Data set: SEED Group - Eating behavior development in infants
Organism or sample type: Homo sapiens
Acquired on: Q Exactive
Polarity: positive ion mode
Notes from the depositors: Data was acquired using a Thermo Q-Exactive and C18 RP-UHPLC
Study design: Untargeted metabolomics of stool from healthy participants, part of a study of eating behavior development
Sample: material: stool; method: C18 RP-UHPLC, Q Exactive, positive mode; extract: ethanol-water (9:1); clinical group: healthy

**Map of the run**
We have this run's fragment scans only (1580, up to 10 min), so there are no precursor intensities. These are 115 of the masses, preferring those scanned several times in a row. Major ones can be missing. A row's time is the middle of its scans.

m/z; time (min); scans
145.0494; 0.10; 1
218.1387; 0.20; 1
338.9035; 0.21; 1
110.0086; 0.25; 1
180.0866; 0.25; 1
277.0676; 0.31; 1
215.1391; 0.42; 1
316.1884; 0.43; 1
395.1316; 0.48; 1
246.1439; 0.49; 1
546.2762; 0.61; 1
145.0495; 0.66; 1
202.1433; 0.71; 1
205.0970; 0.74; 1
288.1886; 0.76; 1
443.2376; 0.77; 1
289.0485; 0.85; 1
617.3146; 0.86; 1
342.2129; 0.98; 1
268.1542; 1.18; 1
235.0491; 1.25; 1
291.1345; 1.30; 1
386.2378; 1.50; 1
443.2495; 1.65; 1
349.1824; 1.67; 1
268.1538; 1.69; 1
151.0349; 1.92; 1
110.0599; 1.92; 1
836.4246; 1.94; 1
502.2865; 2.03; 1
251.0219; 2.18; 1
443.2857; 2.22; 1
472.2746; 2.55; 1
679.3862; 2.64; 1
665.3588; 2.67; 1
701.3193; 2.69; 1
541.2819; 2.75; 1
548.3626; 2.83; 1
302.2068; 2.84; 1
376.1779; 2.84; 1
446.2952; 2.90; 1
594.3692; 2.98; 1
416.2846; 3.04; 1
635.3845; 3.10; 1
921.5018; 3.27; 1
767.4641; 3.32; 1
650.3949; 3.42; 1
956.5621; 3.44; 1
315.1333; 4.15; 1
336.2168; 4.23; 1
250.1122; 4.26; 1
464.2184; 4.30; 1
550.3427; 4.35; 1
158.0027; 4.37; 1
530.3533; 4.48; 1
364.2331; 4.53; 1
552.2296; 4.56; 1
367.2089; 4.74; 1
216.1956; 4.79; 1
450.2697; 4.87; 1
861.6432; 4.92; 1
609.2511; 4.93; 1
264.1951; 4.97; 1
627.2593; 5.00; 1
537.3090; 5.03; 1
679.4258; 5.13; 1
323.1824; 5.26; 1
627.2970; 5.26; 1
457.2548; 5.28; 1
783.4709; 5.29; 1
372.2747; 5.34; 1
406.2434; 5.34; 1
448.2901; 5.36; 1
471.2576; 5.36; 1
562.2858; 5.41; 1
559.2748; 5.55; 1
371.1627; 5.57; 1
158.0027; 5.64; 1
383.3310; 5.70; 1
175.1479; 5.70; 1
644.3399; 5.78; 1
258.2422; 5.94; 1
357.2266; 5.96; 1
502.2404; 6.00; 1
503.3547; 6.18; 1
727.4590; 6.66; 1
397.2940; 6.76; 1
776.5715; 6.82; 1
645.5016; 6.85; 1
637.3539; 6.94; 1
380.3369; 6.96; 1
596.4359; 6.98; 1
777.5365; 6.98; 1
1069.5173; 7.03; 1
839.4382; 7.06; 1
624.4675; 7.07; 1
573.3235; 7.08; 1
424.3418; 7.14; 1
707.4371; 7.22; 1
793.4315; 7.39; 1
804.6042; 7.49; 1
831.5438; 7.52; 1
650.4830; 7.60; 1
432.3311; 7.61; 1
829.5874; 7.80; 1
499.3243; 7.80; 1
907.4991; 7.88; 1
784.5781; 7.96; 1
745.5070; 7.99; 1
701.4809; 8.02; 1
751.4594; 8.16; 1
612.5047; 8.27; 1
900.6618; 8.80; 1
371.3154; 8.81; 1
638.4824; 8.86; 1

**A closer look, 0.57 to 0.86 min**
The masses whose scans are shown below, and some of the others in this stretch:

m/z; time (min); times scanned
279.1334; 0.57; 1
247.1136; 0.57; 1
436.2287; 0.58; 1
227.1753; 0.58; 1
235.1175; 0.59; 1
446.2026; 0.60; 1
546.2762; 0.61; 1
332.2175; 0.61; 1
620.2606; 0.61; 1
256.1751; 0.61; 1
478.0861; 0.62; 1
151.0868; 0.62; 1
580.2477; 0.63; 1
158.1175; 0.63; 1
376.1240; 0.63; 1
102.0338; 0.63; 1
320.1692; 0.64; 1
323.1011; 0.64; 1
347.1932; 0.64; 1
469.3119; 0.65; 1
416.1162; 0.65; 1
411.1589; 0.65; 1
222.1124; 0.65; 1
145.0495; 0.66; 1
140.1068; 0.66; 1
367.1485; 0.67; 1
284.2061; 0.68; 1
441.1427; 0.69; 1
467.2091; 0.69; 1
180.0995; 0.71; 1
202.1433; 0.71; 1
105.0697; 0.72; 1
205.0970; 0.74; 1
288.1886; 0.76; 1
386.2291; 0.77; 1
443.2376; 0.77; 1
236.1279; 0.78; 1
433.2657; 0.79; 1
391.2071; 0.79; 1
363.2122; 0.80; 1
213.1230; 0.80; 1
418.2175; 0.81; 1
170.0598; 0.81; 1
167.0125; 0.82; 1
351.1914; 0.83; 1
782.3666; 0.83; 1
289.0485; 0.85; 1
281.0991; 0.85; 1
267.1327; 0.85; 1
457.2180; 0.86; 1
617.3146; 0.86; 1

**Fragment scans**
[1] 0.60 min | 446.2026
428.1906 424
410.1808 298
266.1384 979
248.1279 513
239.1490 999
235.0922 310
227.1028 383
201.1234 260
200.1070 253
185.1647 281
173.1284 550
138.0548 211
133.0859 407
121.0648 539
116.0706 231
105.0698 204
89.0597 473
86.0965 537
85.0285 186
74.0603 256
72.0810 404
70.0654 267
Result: Likely formula C20H31NO10 ([M+H]+, ion C20H32NO10+). A better scan would help confirm this.
Peak assignments: 428.1906 C20H30NO9+; 410.1808 C20H28NO8+; 266.1384 C14H20NO4+; 248.1279 C14H18NO3+; 239.1490 C10H23O6+; 200.1070 C13H14NO+; 138.0548 C7H8NO2+; 121.0648 C8H9O+; 116.0706 C5H10NO2+; 105.0698 C8H9+; 89.0597 C4H9O2+; 86.0965 C5H12N+; 85.0285 C4H5O2+; 74.0603 C3H8NO+; 72.0810 C4H10N+; 70.0654 C4H8N+

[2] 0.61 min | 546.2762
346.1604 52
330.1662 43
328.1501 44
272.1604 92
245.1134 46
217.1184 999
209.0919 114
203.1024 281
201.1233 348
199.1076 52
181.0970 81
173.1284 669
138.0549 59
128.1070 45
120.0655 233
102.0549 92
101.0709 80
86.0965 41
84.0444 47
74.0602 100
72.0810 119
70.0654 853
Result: Likely formula C23H39N5O10 ([M+H]+, ion C23H40N5O10+).
Peak assignments: 346.1604 C14H24N3O7+; 330.1662 C14H24N3O6+; 328.1501 C14H22N3O6+; 272.1604 C12H22N3O4+; 245.1134 C10H17N2O5+; 217.1184 C9H17N2O4+; 209.0919 C10H13N2O3+; 203.1024 C8H15N2O4+; 201.1233 C9H17N2O3+; 199.1076 C9H15N2O3+; 181.0970 C9H13N2O2+; 173.1284 C8H17N2O2+; 138.0549 C7H8NO2+; 128.1070 C7H14NO+; 120.0655 C4H10NO3+; 102.0549 C4H8NO2+; 101.0709 C4H9N2O+; 86.0965 C5H12N+; 84.0444 C4H6NO+; 74.0602 C3H8NO+; 72.0810 C4H10N+; 70.0654 C4H8N+
Candidates for C23H39N5O10 [M+H]+, with the chance of each: CC(C)C(NC(=O)C(N)C(C)O)C(=O)NC(CCC(=O)O)C(=O)N1CCCC1C(=O)NC(C(=O)O)C(C)O (in silico) (0.15); none of these (0.85)

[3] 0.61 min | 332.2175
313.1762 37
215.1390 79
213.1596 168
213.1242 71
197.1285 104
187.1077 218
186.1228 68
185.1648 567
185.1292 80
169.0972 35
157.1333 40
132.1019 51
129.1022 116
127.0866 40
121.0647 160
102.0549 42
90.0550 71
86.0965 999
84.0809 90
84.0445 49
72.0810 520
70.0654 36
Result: Likely formula C15H29N3O5 ([M+H]+, ion C15H30N3O5+).
Peak assignments: 215.1390 C10H19N2O3+; 213.1596 C11H21N2O2+; 213.1242 C10H17N2O3+; 197.1285 C10H17N2O2+; 187.1077 C8H15N2O3+; 186.1228 C8H16N3O2+; 185.1648 C10H21N2O+; 185.1292 C9H17N2O2+; 157.1333 C8H17N2O+; 132.1019 C6H14NO2+; 129.1022 C6H13N2O+; 121.0647 C8H9O+; 102.0549 C4H8NO2+; 90.0550 C3H8NO2+; 86.0965 C5H12N+; 84.0809 C5H10N+; 84.0445 C4H6NO+; 72.0810 C4H10N+
Candidates for C15H29N3O5 [M+H]+, with the chance of each: Leu-Val-Thr, CC(C)CC(N)C(=O)NC(C(=O)NC(C(=O)O)C(C)O)C(C)C (0.09); Ile-Val-Thr, CCC(C)C(N)C(=O)NC(C(=O)NC(C(=O)O)C(C)O)C(C)C (0.03); none of these (0.88)

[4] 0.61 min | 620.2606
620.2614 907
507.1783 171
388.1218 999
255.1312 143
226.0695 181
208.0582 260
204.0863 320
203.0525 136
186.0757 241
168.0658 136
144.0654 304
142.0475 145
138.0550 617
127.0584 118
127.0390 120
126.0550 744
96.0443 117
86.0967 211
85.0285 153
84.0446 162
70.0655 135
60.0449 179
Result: Small ions: 168.0658 C8H10NO3+, 144.0654 C6H10NO3+, 138.0550 C7H8NO2+, 127.0390 C6H7O3+, 126.0550 C6H8NO2+, 96.0443 C5H6NO+, 86.0967 C5H12N+, 85.0285 C4H5O2+, 84.0446 C4H6NO+, 70.0655 C4H8N+, 60.0449 C2H6NO+. Possible markers: 86.0967 (leucine or isoleucine immonium), 84.0446 (glutamate or glutamine fragment).

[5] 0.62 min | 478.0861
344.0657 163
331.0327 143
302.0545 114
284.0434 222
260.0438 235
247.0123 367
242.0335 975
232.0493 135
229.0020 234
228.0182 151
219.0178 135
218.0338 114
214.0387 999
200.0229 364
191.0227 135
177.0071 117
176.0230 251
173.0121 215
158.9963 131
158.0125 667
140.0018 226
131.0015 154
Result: Neutral losses: C6H8O6 to 302.0545.

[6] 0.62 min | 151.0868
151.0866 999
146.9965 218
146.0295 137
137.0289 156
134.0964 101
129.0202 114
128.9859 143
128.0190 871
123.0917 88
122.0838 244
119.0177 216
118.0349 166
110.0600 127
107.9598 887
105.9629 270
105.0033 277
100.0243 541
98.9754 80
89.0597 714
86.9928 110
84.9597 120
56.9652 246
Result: Tentative composition C8H11N2O+. The call may need more than this one scan. Much of the strong signal is not assigned to this ion.

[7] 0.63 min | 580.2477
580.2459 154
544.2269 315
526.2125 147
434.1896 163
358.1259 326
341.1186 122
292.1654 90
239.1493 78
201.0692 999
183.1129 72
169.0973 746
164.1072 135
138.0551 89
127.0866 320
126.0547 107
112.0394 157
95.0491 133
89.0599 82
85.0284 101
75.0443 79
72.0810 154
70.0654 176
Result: Candidate ion formulas, none certain: C31H38N3O6S+, score 0.11. Neutral losses: 2 H2O to 544.2269, C6H10O4 to 434.1896. Small ions: 169.0973 C8H13N2O2+, 164.1072 C10H14NO+, 138.0551 C7H8NO2+, 127.0866 C6H11N2O+, 112.0394 C5H6NO2+, 95.0491 C6H7O+, 89.0599 C4H9O2+, 85.0284 C4H5O2+, 75.0443 C3H7O2+, 72.0810 C4H10N+, 70.0654 C4H8N+. Possible markers: 70.0654 (proline immonium).

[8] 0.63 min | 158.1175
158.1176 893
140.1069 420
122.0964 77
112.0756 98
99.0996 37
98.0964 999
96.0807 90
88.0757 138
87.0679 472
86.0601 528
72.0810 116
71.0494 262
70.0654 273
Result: Ion formula C8H16NO2+; adduct and structure open.
Peak assignments: 158.1176 precursor; 140.1069 C8H14NO+; 122.0964 C8H12N+; 112.0756 C6H10NO+; 98.0964 C6H12N+; 96.0807 C6H10N+; 88.0757 C4H10NO+; 86.0601 C4H8NO+; 72.0810 C4H10N+; 71.0494 C4H7O+; 70.0654 C4H8N+

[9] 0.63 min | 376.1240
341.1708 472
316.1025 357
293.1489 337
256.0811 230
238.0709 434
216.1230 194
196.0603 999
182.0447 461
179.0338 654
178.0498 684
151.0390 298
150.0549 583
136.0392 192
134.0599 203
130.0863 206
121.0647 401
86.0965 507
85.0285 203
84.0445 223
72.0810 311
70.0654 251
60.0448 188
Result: Ion formula C15H22NO10+; adduct and structure open.
Peak assignments: 316.1025 C13H18NO8+; 256.0811 C11H14NO6+; 238.0709 C11H12NO5+; 216.1230 C10H18NO4+; 196.0603 C9H10NO4+; 182.0447 C8H8NO4+; 179.0338 C9H7O4+; 178.0498 C9H8NO3+; 151.0390 C8H7O3+; 150.0549 C8H8NO2+; 136.0392 C7H6NO2+; 134.0599 C8H8NO+; 130.0863 C6H12NO2+; 121.0647 C8H9O+; 86.0965 C5H12N+; 85.0285 C4H5O2+; 84.0445 C4H6NO+; 72.0810 C4H10N+; 70.0654 C4H8N+; 60.0448 C2H6NO+

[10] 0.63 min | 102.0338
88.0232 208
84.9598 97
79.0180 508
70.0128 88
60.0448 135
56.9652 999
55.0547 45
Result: No confident match or formula.

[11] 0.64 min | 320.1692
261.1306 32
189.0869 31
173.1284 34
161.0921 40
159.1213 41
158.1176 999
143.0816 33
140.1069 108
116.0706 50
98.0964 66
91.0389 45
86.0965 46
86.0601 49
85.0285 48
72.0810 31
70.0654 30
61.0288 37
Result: Likely formula C14H25NO7 ([M+H]+, ion C14H26NO7+).
Peak assignments: 158.1176 C8H16NO2+; 140.1069 C8H14NO+; 116.0706 C5H10NO2+; 98.0964 C6H12N+; 91.0389 C3H7O3+; 86.0965 C5H12N+; 86.0601 C4H8NO+; 85.0285 C4H5O2+
Candidates for C14H25NO7 [M+H]+, with the chance of each: CC(CC1CCCC(=O)N1)OC1OC(CO)C(O)C(O)C1O (in silico) (0.20); none of these (0.80)

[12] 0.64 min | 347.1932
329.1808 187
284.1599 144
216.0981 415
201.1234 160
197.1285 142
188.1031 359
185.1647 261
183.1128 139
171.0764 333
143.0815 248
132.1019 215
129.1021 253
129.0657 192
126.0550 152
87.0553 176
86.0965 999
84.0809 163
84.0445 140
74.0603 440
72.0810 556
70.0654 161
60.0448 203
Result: Tentatively Ser-Gln-Ile, CCC(C)C(NC(=O)C(CCC(N)=O)NC(=O)C(N)CO)C(=O)O or a related isomer (C14H26N4O6, [M+H]+).
Peak assignments: 329.1808 C14H25N4O5+; 284.1599 C13H22N3O4+; 216.0981 C8H14N3O4+; 201.1234 C9H17N2O3+; 197.1285 C10H17N2O2+; 188.1031 C7H14N3O3+; 185.1647 C10H21N2O+; 183.1128 C9H15N2O2+; 171.0764 C7H11N2O3+; 143.0815 C6H11N2O2+; 132.1019 C6H14NO2+; 129.1021 C6H13N2O+; 129.0657 C5H9N2O2+; 126.0550 C6H8NO2+; 87.0553 C3H7N2O+; 86.0965 C5H12N+; 84.0809 C5H10N+; 84.0445 C4H6NO+; 74.0603 C3H8NO+; 72.0810 C4H10N+; 70.0654 C4H8N+; 60.0448 C2H6NO+
Candidates for C14H26N4O6 [M+H]+, with the chance of each: Ser-Gln-Ile, CCC(C)C(NC(=O)C(CCC(N)=O)NC(=O)C(N)CO)C(=O)O (0.12); Gln-Ser-Ile, CCC(C)C(NC(=O)C(CO)NC(=O)C(N)CCC(N)=O)C(=O)O (0.05); Ser-Gln-Leu, CC(C)CC(NC(=O)C(CCC(N)=O)NC(=O)C(N)CO)C(=O)O (0.04); Gln-Ser-Leu, CC(C)CC(NC(=O)C(CO)NC(=O)C(N)CCC(N)=O)C(=O)O (0.03); none of these (0.76)

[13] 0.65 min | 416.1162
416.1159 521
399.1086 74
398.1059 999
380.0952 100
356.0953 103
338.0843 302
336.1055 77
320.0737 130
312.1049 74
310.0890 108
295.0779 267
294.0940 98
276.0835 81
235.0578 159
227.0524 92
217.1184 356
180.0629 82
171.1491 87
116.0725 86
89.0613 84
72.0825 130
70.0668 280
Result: Likely formula C15H23NO11 ([M+Na]+, ion C15H23NNaO11+). A better scan would help confirm this.
Peak assignments: 416.1159 precursor; 398.1059 C15H21NNaO10+; 356.0953 C13H19NNaO9+; 338.0843 C13H17NNaO8+; 336.1055 C14H19NNaO7+; 312.1049 C12H19NNaO7+; 310.0890 C12H17NNaO7+; 295.0779 C12H16NaO7+; 294.0940 C12H17NNaO6+; 276.0835 C12H15NNaO5+; 235.0578 C10H12NaO5+; 227.0524 C8H12NaO6+; 180.0629 C7H11NNaO3+
Candidates for C15H23NO11 [M+Na]+, with the chance of each: CC(=O)NC1C(O)CC(O)(C(=O)O)OC1C(OC(C)=O)C(O)COC(C)=O (0.14); CC(=O)NC1C(O)CC(O)(C(=O)O)OC1C(O)C(COC(C)=O)OC(C)=O (0.05); CC(=O)NC(C(O)CC(=O)C(=O)O)C(O)C(OC(C)=O)C(O)COC(C)=O (0.04); CC(=O)NC1C(C(O)C(O)CO)OC(O)(C(=O)O)C(C(C)=O)(C(C)=O)C1O (0.03); none of these (0.74)

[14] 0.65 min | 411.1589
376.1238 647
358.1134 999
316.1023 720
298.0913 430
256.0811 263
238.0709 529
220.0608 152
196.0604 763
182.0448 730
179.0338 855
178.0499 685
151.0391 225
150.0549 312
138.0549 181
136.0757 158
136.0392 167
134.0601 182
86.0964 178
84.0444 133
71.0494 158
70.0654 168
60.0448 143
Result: Tentatively CC(=O)NC1C(O)CC(O)(C(=O)O)OC1C(OC(C)=O)C(O)COC(C)=O or a related isomer (C15H23NO11, [M+NH4]+).
Peak assignments: 376.1238 C15H22NO10+; 358.1134 C15H20NO9+; 316.1023 C13H18NO8+; 298.0913 C13H16NO7+; 220.0608 C11H10NO4+; 196.0604 C9H10NO4+; 182.0448 C8H8NO4+; 179.0338 C9H7O4+; 178.0499 C9H8NO3+; 151.0391 C8H7O3+; 150.0549 C8H8NO2+; 138.0549 C7H8NO2+; 136.0757 C8H10NO+; 136.0392 C7H6NO2+; 134.0601 C8H8NO+; 86.0964 C5H12N+; 84.0444 C4H6NO+; 71.0494 C4H7O+; 70.0654 C4H8N+; 60.0448 C2H6NO+
Candidates for C15H23NO11 [M+NH4]+, with the chance of each: CC(=O)NC1C(O)CC(O)(C(=O)O)OC1C(OC(C)=O)C(O)COC(C)=O (0.19); CC(=O)NC1C(O)CC(O)(C(=O)O)OC1C(O)C(COC(C)=O)OC(C)=O (0.07); CC(=O)NC(C(O)CC(=O)C(=O)O)C(O)C(OC(C)=O)C(O)COC(C)=O (0.06); none of these (0.68)

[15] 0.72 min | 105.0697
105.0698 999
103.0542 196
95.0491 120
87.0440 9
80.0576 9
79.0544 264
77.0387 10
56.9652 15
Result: Ion formula C8H9+; adduct and structure open.

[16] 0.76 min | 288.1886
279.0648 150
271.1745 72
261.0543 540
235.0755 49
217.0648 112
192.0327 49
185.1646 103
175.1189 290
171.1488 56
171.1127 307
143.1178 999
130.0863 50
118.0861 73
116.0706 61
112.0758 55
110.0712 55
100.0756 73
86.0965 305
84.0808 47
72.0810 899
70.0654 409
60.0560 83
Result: Small ions: 118.0861 C5H12NO2+, 86.0965 C5H12N+, 72.0810 C4H10N+, 70.0654 C4H8N+. Possible markers: 86.0965 (leucine or isoleucine immonium), 70.0654 (proline immonium).

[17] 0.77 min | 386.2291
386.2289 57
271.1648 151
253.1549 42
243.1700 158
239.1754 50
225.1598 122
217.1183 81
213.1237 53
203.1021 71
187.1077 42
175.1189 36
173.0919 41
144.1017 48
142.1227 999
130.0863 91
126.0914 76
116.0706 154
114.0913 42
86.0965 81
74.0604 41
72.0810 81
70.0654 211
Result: Tentative composition C18H32N3O6+. A better scan would help confirm this.
Peak assignments: 386.2289 precursor; 271.1648 C13H23N2O4+; 253.1549 C13H21N2O3+; 243.1700 C12H23N2O3+; 239.1754 C13H23N2O2+; 225.1598 C12H21N2O2+; 217.1183 C9H17N2O4+; 213.1237 C10H17N2O3+; 203.1021 C8H15N2O4+; 187.1077 C8H15N2O3+; 173.0919 C7H13N2O3+; 144.1017 C7H14NO2+; 142.1227 C8H16NO+; 130.0863 C6H12NO2+; 126.0914 C7H12NO+; 116.0706 C5H10NO2+; 114.0913 C6H12NO+; 86.0965 C5H12N+; 74.0604 C3H8NO+; 72.0810 C4H10N+; 70.0654 C4H8N+

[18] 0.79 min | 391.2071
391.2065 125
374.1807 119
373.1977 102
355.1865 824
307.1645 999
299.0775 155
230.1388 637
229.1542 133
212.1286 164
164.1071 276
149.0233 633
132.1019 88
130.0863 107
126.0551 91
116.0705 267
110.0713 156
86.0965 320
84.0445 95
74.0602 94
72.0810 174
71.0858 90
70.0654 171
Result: Likely formula C17H30N2O8 ([M+H]+, ion C17H31N2O8+). Likely class: Carboxylic acids and derivatives. A better scan would help confirm this.
Peak assignments: 391.2065 precursor; 374.1807 C17H28NO8+; 373.1977 C17H29N2O7+; 355.1865 C17H27N2O6+; 307.1645 C16H23N2O4+; 230.1388 C11H20NO4+; 229.1542 C11H21N2O3+; 212.1286 C11H18NO3+; 164.1071 C10H14NO+; 149.0233 C8H5O3+; 132.1019 C6H14NO2+; 130.0863 C6H12NO2+; 126.0551 C6H8NO2+; 116.0705 C5H10NO2+; 86.0965 C5H12N+; 84.0445 C4H6NO+; 74.0602 C3H8NO+; 72.0810 C4H10N+; 71.0858 C5H11+; 70.0654 C4H8N+

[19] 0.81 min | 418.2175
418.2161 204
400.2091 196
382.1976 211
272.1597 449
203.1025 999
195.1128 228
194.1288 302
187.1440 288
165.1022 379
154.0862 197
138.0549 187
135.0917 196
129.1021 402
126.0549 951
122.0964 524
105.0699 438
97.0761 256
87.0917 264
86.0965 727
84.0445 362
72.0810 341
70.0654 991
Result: Candidate ion formulas, none certain: C18H32N3O8+, score 0.82. The first would be C18H31N3O8 as [M+H]+. If C18H32N3O8+: assigned product ions: 400.2091 C18H30N3O7+, 382.1976 C18H28N3O6+, 272.1597 C12H22N3O4+, 203.1025 C8H15N2O4+, 195.1128 C10H15N2O2+, 194.1288 C10H16N3O+, 187.1440 C9H19N2O2+, 165.1022 C9H13N2O+, 154.0862 C8H12NO2+, 138.0549 C7H8NO2+, 135.0917 C8H11N2+, 129.1021 C6H13N2O+, 126.0549 C6H8NO2+, 122.0964 C8H12N+, 105.0699 C8H9+, 97.0761 C5H9N2+, 87.0917 C4H11N2+, 86.0965 C5H12N+, 84.0445 C4H6NO+, 72.0810 C4H10N+, 70.0654 C4H8N+. Neutral losses: 2 H2O to 382.1976, C6H10O4 to 272.1597.

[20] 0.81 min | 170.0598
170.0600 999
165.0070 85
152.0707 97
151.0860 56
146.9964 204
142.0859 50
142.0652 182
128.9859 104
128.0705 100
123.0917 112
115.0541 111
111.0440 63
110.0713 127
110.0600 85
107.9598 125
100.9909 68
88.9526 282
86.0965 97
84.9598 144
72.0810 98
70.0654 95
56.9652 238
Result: Tentative composition C11H8NO+. A better scan would help confirm this.

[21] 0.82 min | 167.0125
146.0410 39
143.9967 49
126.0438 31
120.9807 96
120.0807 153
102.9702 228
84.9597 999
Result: Probably not a sample metabolite as such: calcium adduct ion, CaC5H7N2O2+.

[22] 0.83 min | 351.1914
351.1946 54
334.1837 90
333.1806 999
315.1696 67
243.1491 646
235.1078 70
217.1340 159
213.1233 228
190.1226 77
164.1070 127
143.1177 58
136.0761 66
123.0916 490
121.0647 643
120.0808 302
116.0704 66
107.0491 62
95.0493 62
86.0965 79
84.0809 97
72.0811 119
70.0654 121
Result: Likely formula C18H26N2O5 ([M+H]+, ion C18H27N2O5+).
Peak assignments: 351.1946 precursor; 333.1806 C18H25N2O4+; 315.1696 C18H23N2O3+; 243.1491 C15H19N2O+; 235.1078 C12H15N2O3+; 217.1340 C13H17N2O+; 213.1233 C10H17N2O3+; 190.1226 C12H16NO+; 164.1070 C10H14NO+; 143.1177 C7H15N2O+; 136.0761 C8H10NO+; 123.0916 C7H11N2+; 121.0647 C8H9O+; 120.0808 C8H10N+; 116.0704 C5H10NO2+; 107.0491 C7H7O+; 95.0493 C6H7O+; 86.0965 C5H12N+; 84.0809 C5H10N+; 72.0811 C4H10N+; 70.0654 C4H8N+

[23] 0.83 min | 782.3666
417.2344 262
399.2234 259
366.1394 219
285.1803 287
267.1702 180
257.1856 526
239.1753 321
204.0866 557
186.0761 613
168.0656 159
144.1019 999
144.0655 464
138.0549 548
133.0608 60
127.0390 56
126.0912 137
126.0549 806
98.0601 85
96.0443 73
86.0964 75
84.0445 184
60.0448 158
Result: Small ions: 168.0656 C8H10NO3+, 144.1019 C7H14NO2+, 144.0655 C6H10NO3+, 138.0549 C7H8NO2+, 127.0390 C6H7O3+, 126.0912 C7H12NO+, 126.0549 C6H8NO2+, 98.0601 C5H8NO+, 96.0443 C5H6NO+, 86.0964 C5H12N+, 84.0445 C4H6NO+, 60.0448 C2H6NO+. Possible markers: 84.0445 (glutamate or glutamine fragment).

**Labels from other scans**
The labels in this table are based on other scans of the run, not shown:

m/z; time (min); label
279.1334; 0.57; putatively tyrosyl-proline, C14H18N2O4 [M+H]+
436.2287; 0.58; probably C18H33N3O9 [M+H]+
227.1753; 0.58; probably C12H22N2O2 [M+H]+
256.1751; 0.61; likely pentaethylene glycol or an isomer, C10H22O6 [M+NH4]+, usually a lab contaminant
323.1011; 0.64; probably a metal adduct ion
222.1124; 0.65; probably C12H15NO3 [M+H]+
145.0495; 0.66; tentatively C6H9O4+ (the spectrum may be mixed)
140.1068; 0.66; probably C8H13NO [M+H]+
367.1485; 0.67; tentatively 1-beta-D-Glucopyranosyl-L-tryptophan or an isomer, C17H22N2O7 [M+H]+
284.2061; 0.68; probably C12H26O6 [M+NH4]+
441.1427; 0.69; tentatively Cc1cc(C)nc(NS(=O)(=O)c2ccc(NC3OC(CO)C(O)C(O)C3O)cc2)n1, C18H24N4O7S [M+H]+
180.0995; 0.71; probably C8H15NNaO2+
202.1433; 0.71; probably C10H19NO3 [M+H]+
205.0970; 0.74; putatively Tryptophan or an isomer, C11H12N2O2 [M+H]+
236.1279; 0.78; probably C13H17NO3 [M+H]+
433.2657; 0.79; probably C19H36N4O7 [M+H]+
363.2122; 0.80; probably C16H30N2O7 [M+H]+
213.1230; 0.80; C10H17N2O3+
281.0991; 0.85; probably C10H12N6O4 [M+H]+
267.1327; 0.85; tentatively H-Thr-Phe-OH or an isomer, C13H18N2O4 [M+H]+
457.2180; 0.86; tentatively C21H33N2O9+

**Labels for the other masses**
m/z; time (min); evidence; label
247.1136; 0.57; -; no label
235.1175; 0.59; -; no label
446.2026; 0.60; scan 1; probably C20H31NO10 [M+H]+
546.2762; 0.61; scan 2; probably C23H39N5O10 [M+H]+
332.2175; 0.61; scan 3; probably C15H29N3O5 [M+H]+
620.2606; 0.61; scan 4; no label
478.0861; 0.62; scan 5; no label
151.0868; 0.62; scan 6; tentatively C8H11N2O+ (the spectrum may be mixed)
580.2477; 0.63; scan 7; no label
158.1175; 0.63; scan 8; C8H16NO2+
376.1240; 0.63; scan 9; C15H22NO10+
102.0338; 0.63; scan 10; no label
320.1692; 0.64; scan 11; probably C14H25NO7 [M+H]+
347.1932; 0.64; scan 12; tentatively Ser-Gln-Ile or an isomer, C14H26N4O6 [M+H]+
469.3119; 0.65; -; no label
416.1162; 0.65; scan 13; probably C15H23NO11 [M+Na]+
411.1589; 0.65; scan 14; tentatively CC(=O)NC1C(O)CC(O)(C(=O)O)OC1C(OC(C)=O)C(O)COC(C)=O or an isomer, C15H23NO11 [M+NH4]+
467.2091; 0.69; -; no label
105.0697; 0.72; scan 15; probably C8H9+
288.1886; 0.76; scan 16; no label
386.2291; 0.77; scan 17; tentatively C18H32N3O6+
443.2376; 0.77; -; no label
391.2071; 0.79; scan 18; probably C17H30N2O8 [M+H]+
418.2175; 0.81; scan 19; no label
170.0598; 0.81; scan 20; tentatively C11H8NO+
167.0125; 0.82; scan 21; probably a calcium adduct ion
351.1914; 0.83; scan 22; probably C18H26N2O5 [M+H]+
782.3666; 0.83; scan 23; no label
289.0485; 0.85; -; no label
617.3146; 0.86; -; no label